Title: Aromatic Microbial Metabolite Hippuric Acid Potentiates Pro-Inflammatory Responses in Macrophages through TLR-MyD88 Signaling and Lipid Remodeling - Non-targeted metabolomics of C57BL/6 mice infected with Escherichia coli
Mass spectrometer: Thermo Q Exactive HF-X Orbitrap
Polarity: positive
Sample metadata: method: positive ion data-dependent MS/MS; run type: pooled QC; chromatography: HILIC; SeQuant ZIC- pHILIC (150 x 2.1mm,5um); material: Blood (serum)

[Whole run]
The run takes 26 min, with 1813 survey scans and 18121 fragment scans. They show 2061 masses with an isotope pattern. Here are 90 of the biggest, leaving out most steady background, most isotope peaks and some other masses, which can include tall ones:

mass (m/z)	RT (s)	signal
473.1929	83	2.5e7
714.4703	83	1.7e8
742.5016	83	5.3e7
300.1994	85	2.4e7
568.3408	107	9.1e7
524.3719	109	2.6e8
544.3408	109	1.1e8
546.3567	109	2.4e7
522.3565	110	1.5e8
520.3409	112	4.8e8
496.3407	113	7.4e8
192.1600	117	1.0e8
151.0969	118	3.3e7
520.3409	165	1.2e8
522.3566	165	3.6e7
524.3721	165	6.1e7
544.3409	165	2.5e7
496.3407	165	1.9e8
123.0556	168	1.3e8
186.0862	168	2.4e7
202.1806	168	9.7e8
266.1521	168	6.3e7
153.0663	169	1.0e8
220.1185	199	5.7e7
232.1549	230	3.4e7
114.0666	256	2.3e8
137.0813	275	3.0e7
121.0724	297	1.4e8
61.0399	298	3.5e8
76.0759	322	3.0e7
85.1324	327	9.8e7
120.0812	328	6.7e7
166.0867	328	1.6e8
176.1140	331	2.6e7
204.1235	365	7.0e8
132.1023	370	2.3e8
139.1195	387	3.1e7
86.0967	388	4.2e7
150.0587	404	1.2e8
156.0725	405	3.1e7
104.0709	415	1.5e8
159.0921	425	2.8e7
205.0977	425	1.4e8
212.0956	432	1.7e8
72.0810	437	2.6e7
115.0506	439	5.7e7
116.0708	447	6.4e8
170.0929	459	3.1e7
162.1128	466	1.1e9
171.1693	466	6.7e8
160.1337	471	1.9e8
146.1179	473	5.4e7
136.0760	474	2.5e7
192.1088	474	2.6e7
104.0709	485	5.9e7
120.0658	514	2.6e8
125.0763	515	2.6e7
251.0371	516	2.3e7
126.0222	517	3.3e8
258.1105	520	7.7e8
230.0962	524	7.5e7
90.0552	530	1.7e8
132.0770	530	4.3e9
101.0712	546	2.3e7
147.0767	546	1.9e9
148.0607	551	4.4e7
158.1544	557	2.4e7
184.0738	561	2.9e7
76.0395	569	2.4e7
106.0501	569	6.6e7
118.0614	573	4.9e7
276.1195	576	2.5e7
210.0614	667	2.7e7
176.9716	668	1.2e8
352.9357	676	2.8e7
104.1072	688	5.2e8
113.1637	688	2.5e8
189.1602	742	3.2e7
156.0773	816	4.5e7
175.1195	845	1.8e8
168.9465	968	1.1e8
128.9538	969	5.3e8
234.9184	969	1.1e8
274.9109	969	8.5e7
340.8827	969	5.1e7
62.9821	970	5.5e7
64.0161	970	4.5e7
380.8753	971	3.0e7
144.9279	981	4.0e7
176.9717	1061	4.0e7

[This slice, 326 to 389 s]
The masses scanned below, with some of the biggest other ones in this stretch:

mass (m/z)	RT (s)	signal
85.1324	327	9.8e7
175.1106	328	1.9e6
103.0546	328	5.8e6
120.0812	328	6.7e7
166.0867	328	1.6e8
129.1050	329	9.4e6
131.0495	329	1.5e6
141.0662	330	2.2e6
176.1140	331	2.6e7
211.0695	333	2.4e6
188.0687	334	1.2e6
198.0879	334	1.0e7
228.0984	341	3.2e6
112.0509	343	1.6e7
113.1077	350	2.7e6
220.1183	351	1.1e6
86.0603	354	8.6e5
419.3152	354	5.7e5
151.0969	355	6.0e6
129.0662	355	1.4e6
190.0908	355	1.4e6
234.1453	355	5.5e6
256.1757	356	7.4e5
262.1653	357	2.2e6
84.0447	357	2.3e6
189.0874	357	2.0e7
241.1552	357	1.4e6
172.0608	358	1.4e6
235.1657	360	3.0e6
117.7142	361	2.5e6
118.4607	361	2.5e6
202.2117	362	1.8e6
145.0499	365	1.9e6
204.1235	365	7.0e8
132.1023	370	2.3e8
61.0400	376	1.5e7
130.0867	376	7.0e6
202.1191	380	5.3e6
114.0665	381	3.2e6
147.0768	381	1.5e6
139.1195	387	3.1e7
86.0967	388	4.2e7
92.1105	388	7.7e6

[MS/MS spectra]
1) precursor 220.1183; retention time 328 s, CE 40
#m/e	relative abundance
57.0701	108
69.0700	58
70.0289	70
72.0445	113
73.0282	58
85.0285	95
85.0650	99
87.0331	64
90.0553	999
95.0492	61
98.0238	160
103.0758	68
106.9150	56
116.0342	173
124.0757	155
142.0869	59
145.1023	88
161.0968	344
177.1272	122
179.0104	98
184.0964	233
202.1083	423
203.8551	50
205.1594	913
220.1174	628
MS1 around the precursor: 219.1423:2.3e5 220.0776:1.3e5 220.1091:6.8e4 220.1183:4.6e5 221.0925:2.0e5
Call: Likely pantothenic acid, CC(C)(CO)C(O)C(=O)NCCC(=O)O (C9H17NO5, [M+H]+).
Structure candidates for C9H17NO5 [M+H]+, most likely first: 0.72 pantothenic acid, CC(C)(CO)C(O)C(=O)NCCC(=O)O; 0.05 CC(C)(CO)C(O)C(=O)OCCC(N)=O; 0.23 none of these
Peak assignments: m/z 220.1174 C9H18NO5+ (precursor); m/z 202.1083 C9H16NO4+ (H2O lost); m/z 184.0964 C9H14NO3+ (2 H2O lost); m/z 142.0869 C7H12NO2+ (C2H6O3 lost); m/z 124.0757 C7H10NO+; m/z 116.0342 C4H6NO3+ from *C(=O)NCCC(=O)O; m/z 103.0758 C5H11O2+ from *C(O)C(C)(C)CO; m/z 98.0238 C4H4NO2+; m/z 95.0492 C6H7O+; m/z 90.0553 C3H8NO2+; m/z 85.0650 C5H9O+; m/z 85.0285 C4H5O2+; m/z 73.0282 C3H5O2+; m/z 72.0445 C3H6NO+; m/z 70.0289 C3H4NO+; m/z 69.0700 C5H9+; m/z 57.0701 C4H9+

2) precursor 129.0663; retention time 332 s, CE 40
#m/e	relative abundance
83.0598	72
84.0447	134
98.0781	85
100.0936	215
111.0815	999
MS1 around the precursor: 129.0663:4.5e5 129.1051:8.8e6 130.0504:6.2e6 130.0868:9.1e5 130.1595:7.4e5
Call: The ion is C5H9N2O2+. A better scan would help confirm this. The spectrum may be mixed.

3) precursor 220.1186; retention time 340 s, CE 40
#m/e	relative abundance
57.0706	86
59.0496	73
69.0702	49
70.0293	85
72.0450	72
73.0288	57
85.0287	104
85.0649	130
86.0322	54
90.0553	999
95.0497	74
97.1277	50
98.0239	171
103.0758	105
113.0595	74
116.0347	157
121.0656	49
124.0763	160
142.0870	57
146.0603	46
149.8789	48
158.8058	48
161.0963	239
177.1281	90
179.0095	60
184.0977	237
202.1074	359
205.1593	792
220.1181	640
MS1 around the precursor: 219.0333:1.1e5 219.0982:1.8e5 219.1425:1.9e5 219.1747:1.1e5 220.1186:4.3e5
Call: Ion C9H18NO5+, likely [M+H]+ of C9H17NO5; structure open.
Structure candidates for C9H17NO5 [M+H]+, most likely first: 0.41 pantothenic acid, CC(C)(CO)C(O)C(=O)NCCC(=O)O; 0.59 none of these
Peak assignments: m/z 220.1181 C9H18NO5+ (precursor); m/z 202.1074 C9H16NO4+ (H2O lost); m/z 184.0977 C9H14NO3+ (2 H2O lost); m/z 142.0870 C7H12NO2+ (C2H6O3 lost); m/z 124.0763 C7H10NO+; m/z 121.0656 C8H9O+; m/z 116.0347 C4H6NO3+; m/z 113.0595 C6H9O2+; m/z 103.0758 C5H11O2+; m/z 98.0239 C4H4NO2+; m/z 95.0497 C6H7O+; m/z 90.0553 C3H8NO2+; m/z 85.0649 C5H9O+; m/z 85.0287 C4H5O2+; m/z 73.0288 C3H5O2+; m/z 72.0450 C3H6NO+; m/z 70.0293 C3H4NO+; m/z 69.0702 C5H9+; m/z 59.0496 C3H7O+; m/z 57.0706 C4H9+

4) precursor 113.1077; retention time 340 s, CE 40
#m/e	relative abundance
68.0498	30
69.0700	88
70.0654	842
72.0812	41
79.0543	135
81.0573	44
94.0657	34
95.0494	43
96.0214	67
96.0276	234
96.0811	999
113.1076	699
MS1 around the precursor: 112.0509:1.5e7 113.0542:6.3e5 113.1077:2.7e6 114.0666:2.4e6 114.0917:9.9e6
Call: The ion is C6H13N2+.
Peak assignments: m/z 113.1076 C6H13N2+ (precursor); m/z 96.0811 C6H10N+ (NH3 lost); m/z 72.0812 C4H10N+ (C2H3N lost); m/z 70.0654 C4H8N+ (C2H5N lost); m/z 69.0700 C5H9+ (CH4N2 lost)

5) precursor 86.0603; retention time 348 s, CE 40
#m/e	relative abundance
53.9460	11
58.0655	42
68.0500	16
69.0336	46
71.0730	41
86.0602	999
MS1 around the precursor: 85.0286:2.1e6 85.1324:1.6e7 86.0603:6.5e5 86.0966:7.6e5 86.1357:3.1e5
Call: Ion C4H8NO+, likely [M+H]+ of C4H7NO; structure open.
Structure candidates for C4H7NO [M+H]+, most likely first: 0.15 2-Pyrrolidinone, OC1=NCCC1; 0.85 none of these
Peak assignments: m/z 86.0602 C4H8NO+ (precursor); m/z 69.0336 C4H5O+ (NH3 lost); m/z 68.0500 C4H6N+ (H2O lost); m/z 58.0655 C3H8N+ (CO lost)

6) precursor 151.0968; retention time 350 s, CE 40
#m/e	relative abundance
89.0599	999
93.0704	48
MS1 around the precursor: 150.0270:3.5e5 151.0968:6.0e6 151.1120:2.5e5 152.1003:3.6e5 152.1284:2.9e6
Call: [M+H]+ of C6H14O4; a weak lead is Triethylene glycol, OCCOCCOCCO or something close to it. Class: Organooxygen compounds.
Structure candidates for C6H14O4 [M+H]+, most likely first: 0.44 Triethylene glycol, OCCOCCOCCO; 0.56 none of these
Peak assignments: m/z 89.0599 C4H9O2+ (C2H6O2 lost)

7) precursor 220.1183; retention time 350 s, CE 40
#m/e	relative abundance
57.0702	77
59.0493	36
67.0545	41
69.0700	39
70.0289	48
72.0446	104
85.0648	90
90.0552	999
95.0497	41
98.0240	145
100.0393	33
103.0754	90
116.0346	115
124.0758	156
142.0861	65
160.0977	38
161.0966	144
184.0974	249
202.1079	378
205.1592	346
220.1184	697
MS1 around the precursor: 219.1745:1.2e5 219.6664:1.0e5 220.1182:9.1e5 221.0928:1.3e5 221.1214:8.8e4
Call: Ion C9H18NO5+, likely [M+H]+ of C9H17NO5; structure open.
Structure candidates for C9H17NO5 [M+H]+, most likely first: 0.43 pantothenic acid, CC(C)(CO)C(O)C(=O)NCCC(=O)O; 0.57 none of these
Peak assignments: m/z 220.1184 C9H18NO5+ (precursor); m/z 202.1079 C9H16NO4+ (H2O lost); m/z 184.0974 C9H14NO3+ (2 H2O lost); m/z 142.0861 C7H12NO2+ (C2H6O3 lost); m/z 124.0758 C7H10NO+; m/z 116.0346 C4H6NO3+; m/z 103.0754 C5H11O2+; m/z 98.0240 C4H4NO2+; m/z 95.0497 C6H7O+; m/z 90.0552 C3H8NO2+; m/z 85.0648 C5H9O+; m/z 72.0446 C3H6NO+; m/z 70.0289 C3H4NO+; m/z 67.0545 C5H7+; m/z 57.0702 C4H9+

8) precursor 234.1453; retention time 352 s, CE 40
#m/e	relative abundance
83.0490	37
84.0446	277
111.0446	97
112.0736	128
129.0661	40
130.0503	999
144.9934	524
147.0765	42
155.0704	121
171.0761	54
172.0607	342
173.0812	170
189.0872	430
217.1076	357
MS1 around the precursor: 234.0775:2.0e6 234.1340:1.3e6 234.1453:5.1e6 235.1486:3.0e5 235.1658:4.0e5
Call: [M+NH4]+ of C9H16N2O4; a weak lead is butyrylglutamine, CCCC(=O)NC(CCC(N)=O)C(=O)O or something close to it.
Structure candidates for C9H16N2O4 [M+NH4]+, most likely first: 0.39 butyrylglutamine, CCCC(=O)NC(CCC(N)=O)C(=O)O; 0.61 none of these
Peak assignments: m/z 189.0872 C7H13N2O4+ (C2H7N lost); m/z 173.0812 C8H13O4+ (CH7N3 lost); m/z 171.0761 C7H11N2O3+; m/z 155.0704 C8H11O3+; m/z 147.0765 C5H11N2O3+ (C4H9NO lost); m/z 130.0503 C5H8NO3+; m/z 111.0446 C6H7O2+; m/z 84.0446 C4H6NO+

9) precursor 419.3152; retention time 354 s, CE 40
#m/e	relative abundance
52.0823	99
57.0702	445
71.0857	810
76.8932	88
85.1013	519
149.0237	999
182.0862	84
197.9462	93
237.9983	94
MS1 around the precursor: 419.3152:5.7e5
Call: Ion C26H43O4+, likely [M+H]+ of C26H42O4; structure open. Class: Benzene and substituted derivatives.
Peak assignments: m/z 149.0237 C8H5O3+; m/z 85.1013 C6H13+; m/z 71.0857 C5H11+; m/z 57.0702 C4H9+

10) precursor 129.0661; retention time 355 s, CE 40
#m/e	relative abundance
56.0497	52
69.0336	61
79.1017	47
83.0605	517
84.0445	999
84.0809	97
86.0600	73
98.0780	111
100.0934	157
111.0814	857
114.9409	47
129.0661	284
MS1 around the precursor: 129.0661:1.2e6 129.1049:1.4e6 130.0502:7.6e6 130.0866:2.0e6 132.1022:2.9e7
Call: The ion is C5H9N2O2+.
Peak assignments: m/z 129.0661 C5H9N2O2+ (precursor); m/z 86.0600 C4H8NO+ (HNCO lost); m/z 84.0445 C4H6NO+ (CH3NO lost); m/z 83.0605 C4H7N2+ (CH2O2 lost); m/z 69.0336 C4H5O+ (CH4N2O lost); m/z 56.0497 C3H6N+ (C2H3NO2 lost)

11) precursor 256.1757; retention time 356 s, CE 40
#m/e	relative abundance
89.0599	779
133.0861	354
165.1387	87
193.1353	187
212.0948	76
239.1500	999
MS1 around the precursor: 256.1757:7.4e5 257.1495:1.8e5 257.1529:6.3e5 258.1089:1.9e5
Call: [M+NH4]+ of C10H22O6; probably pentaethylene glycol, OCCOCCOCCOCCOCCO or a near isomer. Class: Organooxygen compounds.
Structure candidates for C10H22O6 [M+NH4]+, most likely first: 0.44 pentaethylene glycol, OCCOCCOCCOCCOCCO; 0.56 none of these
Peak assignments: m/z 239.1500 C10H23O6+ (NH3 lost); m/z 133.0861 C6H13O3+; m/z 89.0599 C4H9O2+

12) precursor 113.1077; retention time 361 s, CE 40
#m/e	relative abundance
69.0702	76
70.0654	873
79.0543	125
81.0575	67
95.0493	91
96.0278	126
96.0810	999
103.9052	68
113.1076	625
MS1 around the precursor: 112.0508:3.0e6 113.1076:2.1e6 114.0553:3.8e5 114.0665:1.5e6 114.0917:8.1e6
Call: The ion is C6H13N2+.
Peak assignments: m/z 113.1076 C6H13N2+ (precursor); m/z 96.0810 C6H10N+ (NH3 lost); m/z 70.0654 C4H8N+ (C2H5N lost); m/z 69.0702 C5H9+ (CH4N2 lost)

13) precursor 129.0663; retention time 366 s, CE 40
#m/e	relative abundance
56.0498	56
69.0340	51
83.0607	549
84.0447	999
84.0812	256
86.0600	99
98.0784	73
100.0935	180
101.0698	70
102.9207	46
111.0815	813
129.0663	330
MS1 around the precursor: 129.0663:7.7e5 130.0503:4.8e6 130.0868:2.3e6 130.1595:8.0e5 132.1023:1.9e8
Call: The ion is C5H9N2O2+. Class: Carboxylic acids and derivatives.
Peak assignments: m/z 129.0663 C5H9N2O2+ (precursor); m/z 86.0600 C4H8NO+ (HNCO lost); m/z 84.0447 C4H6NO+ (CH3NO lost); m/z 83.0607 C4H7N2+ (CH2O2 lost); m/z 69.0340 C4H5O+ (CH4N2O lost); m/z 56.0498 C3H6N+ (C2H3NO2 lost)

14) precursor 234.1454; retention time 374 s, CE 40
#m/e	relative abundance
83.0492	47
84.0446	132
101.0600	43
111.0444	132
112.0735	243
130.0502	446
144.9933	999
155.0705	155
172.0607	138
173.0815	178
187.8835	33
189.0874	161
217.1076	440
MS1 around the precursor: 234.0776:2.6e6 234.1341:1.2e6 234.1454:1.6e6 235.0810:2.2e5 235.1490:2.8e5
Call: Ion formula probably C9H20N3O4+. The spectrum may be mixed.

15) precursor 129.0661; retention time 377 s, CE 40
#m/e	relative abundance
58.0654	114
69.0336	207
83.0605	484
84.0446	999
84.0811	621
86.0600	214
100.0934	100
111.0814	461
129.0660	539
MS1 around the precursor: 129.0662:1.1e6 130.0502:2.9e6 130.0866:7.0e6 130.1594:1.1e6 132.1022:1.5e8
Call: The ion is C5H9N2O2+. Class: Carboxylic acids and derivatives.
Peak assignments: m/z 129.0660 C5H9N2O2+ (precursor); m/z 86.0600 C4H8NO+ (HNCO lost); m/z 84.0446 C4H6NO+ (CH3NO lost); m/z 83.0605 C4H7N2+ (CH2O2 lost); m/z 69.0336 C4H5O+ (CH4N2O lost); m/z 58.0654 C3H8N+ (C2HNO2 lost)

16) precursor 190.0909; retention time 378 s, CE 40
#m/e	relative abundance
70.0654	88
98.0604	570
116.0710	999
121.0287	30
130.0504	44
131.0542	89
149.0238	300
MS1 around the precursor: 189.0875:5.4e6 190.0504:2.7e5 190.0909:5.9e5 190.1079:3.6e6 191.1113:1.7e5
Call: Tentatively Aceglutamide, CC(=O)NC(CCC(N)=O)C(=O)O (C7H12N2O4, [M+H]+). Class: Carboxylic acids and derivatives. What was isolated is the M+1 isotope of that ion. The spectrum may be mixed.

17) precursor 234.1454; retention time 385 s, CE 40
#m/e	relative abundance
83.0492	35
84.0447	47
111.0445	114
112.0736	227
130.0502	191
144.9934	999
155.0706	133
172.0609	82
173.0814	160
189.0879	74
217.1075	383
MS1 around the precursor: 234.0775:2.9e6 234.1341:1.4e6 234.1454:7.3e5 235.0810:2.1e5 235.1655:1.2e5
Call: Ion formula probably C9H20N3O4+. The spectrum may be mixed.

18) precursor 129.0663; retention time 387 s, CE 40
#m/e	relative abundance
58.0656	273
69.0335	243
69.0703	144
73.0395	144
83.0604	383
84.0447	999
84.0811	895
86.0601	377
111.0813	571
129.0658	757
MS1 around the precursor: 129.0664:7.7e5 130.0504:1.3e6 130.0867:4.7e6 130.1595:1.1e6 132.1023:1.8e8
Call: The ion is C5H9N2O2+. Class: Carboxylic acids and derivatives.
Peak assignments: m/z 129.0658 C5H9N2O2+ (precursor); m/z 86.0601 C4H8NO+ (HNCO lost); m/z 84.0447 C4H6NO+ (CH3NO lost); m/z 83.0604 C4H7N2+ (CH2O2 lost); m/z 73.0395 C2H5N2O+ (C3H4O lost); m/z 69.0335 C4H5O+ (CH4N2O lost); m/z 58.0656 C3H8N+ (C2HNO2 lost)

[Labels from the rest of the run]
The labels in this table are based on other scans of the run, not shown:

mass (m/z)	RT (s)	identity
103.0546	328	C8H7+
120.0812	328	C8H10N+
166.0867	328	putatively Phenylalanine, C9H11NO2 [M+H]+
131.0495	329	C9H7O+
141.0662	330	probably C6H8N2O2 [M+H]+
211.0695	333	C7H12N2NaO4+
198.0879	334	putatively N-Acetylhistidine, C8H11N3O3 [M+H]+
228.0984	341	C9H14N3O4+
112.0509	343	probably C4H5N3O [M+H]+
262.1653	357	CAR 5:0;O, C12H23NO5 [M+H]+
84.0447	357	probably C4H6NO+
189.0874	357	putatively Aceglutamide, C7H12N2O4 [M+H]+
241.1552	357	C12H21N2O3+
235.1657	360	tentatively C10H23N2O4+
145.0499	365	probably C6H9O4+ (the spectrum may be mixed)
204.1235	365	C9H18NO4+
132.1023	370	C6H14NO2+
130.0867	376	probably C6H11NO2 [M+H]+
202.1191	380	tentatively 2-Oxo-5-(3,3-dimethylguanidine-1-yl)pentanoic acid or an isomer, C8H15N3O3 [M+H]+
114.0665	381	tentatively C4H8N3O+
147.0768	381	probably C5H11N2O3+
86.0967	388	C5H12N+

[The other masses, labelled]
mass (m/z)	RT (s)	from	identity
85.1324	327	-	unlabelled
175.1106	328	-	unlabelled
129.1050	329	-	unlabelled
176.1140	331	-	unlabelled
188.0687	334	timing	probably [M+Na]+ of the molecule that gives 166.0867 (putatively Phenylalanine)
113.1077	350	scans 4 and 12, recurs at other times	C6H13N2+ (perhaps background, or a peak's tail)
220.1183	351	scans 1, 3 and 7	likely pantothenic acid, C9H17NO5 [M+H]+
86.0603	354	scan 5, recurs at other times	probably C4H7NO [M+H]+ (perhaps background, or a peak's tail)
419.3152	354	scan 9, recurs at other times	probably C26H42O4 [M+H]+ (perhaps background, or a peak's tail)
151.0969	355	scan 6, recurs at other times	tentatively Triethylene glycol or an isomer, C6H14O4 [M+H]+, usually a lab contaminant (perhaps background, or a peak's tail)
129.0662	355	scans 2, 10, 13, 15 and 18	probably C5H9N2O2+ (the spectrum may be mixed)
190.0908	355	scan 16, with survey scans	probably an isotope peak of 189.0874
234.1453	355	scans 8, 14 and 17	tentatively butyrylglutamine or an isomer, C9H16N2O4 [M+NH4]+
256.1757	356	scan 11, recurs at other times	likely pentaethylene glycol or an isomer, C10H22O6 [M+NH4]+, usually a lab contaminant (perhaps background, or a peak's tail)
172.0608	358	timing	probably [M+H-NH3]+ of the molecule that gives 189.0874 (putatively Aceglutamide)
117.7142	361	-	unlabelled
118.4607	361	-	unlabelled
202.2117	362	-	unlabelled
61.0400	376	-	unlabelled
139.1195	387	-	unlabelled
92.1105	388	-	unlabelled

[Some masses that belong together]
- At 328 s, 2 masses probably come from one molecule, putatively Phenylalanine (C9H11NO2): 166.0867 [M+H]+ and 188.0687 [M+Na]+.
- At 357 s, 2 masses probably come from one molecule, putatively Aceglutamide (C7H12N2O4): 189.0874 [M+H]+ and 172.0608 [M+H-NH3]+.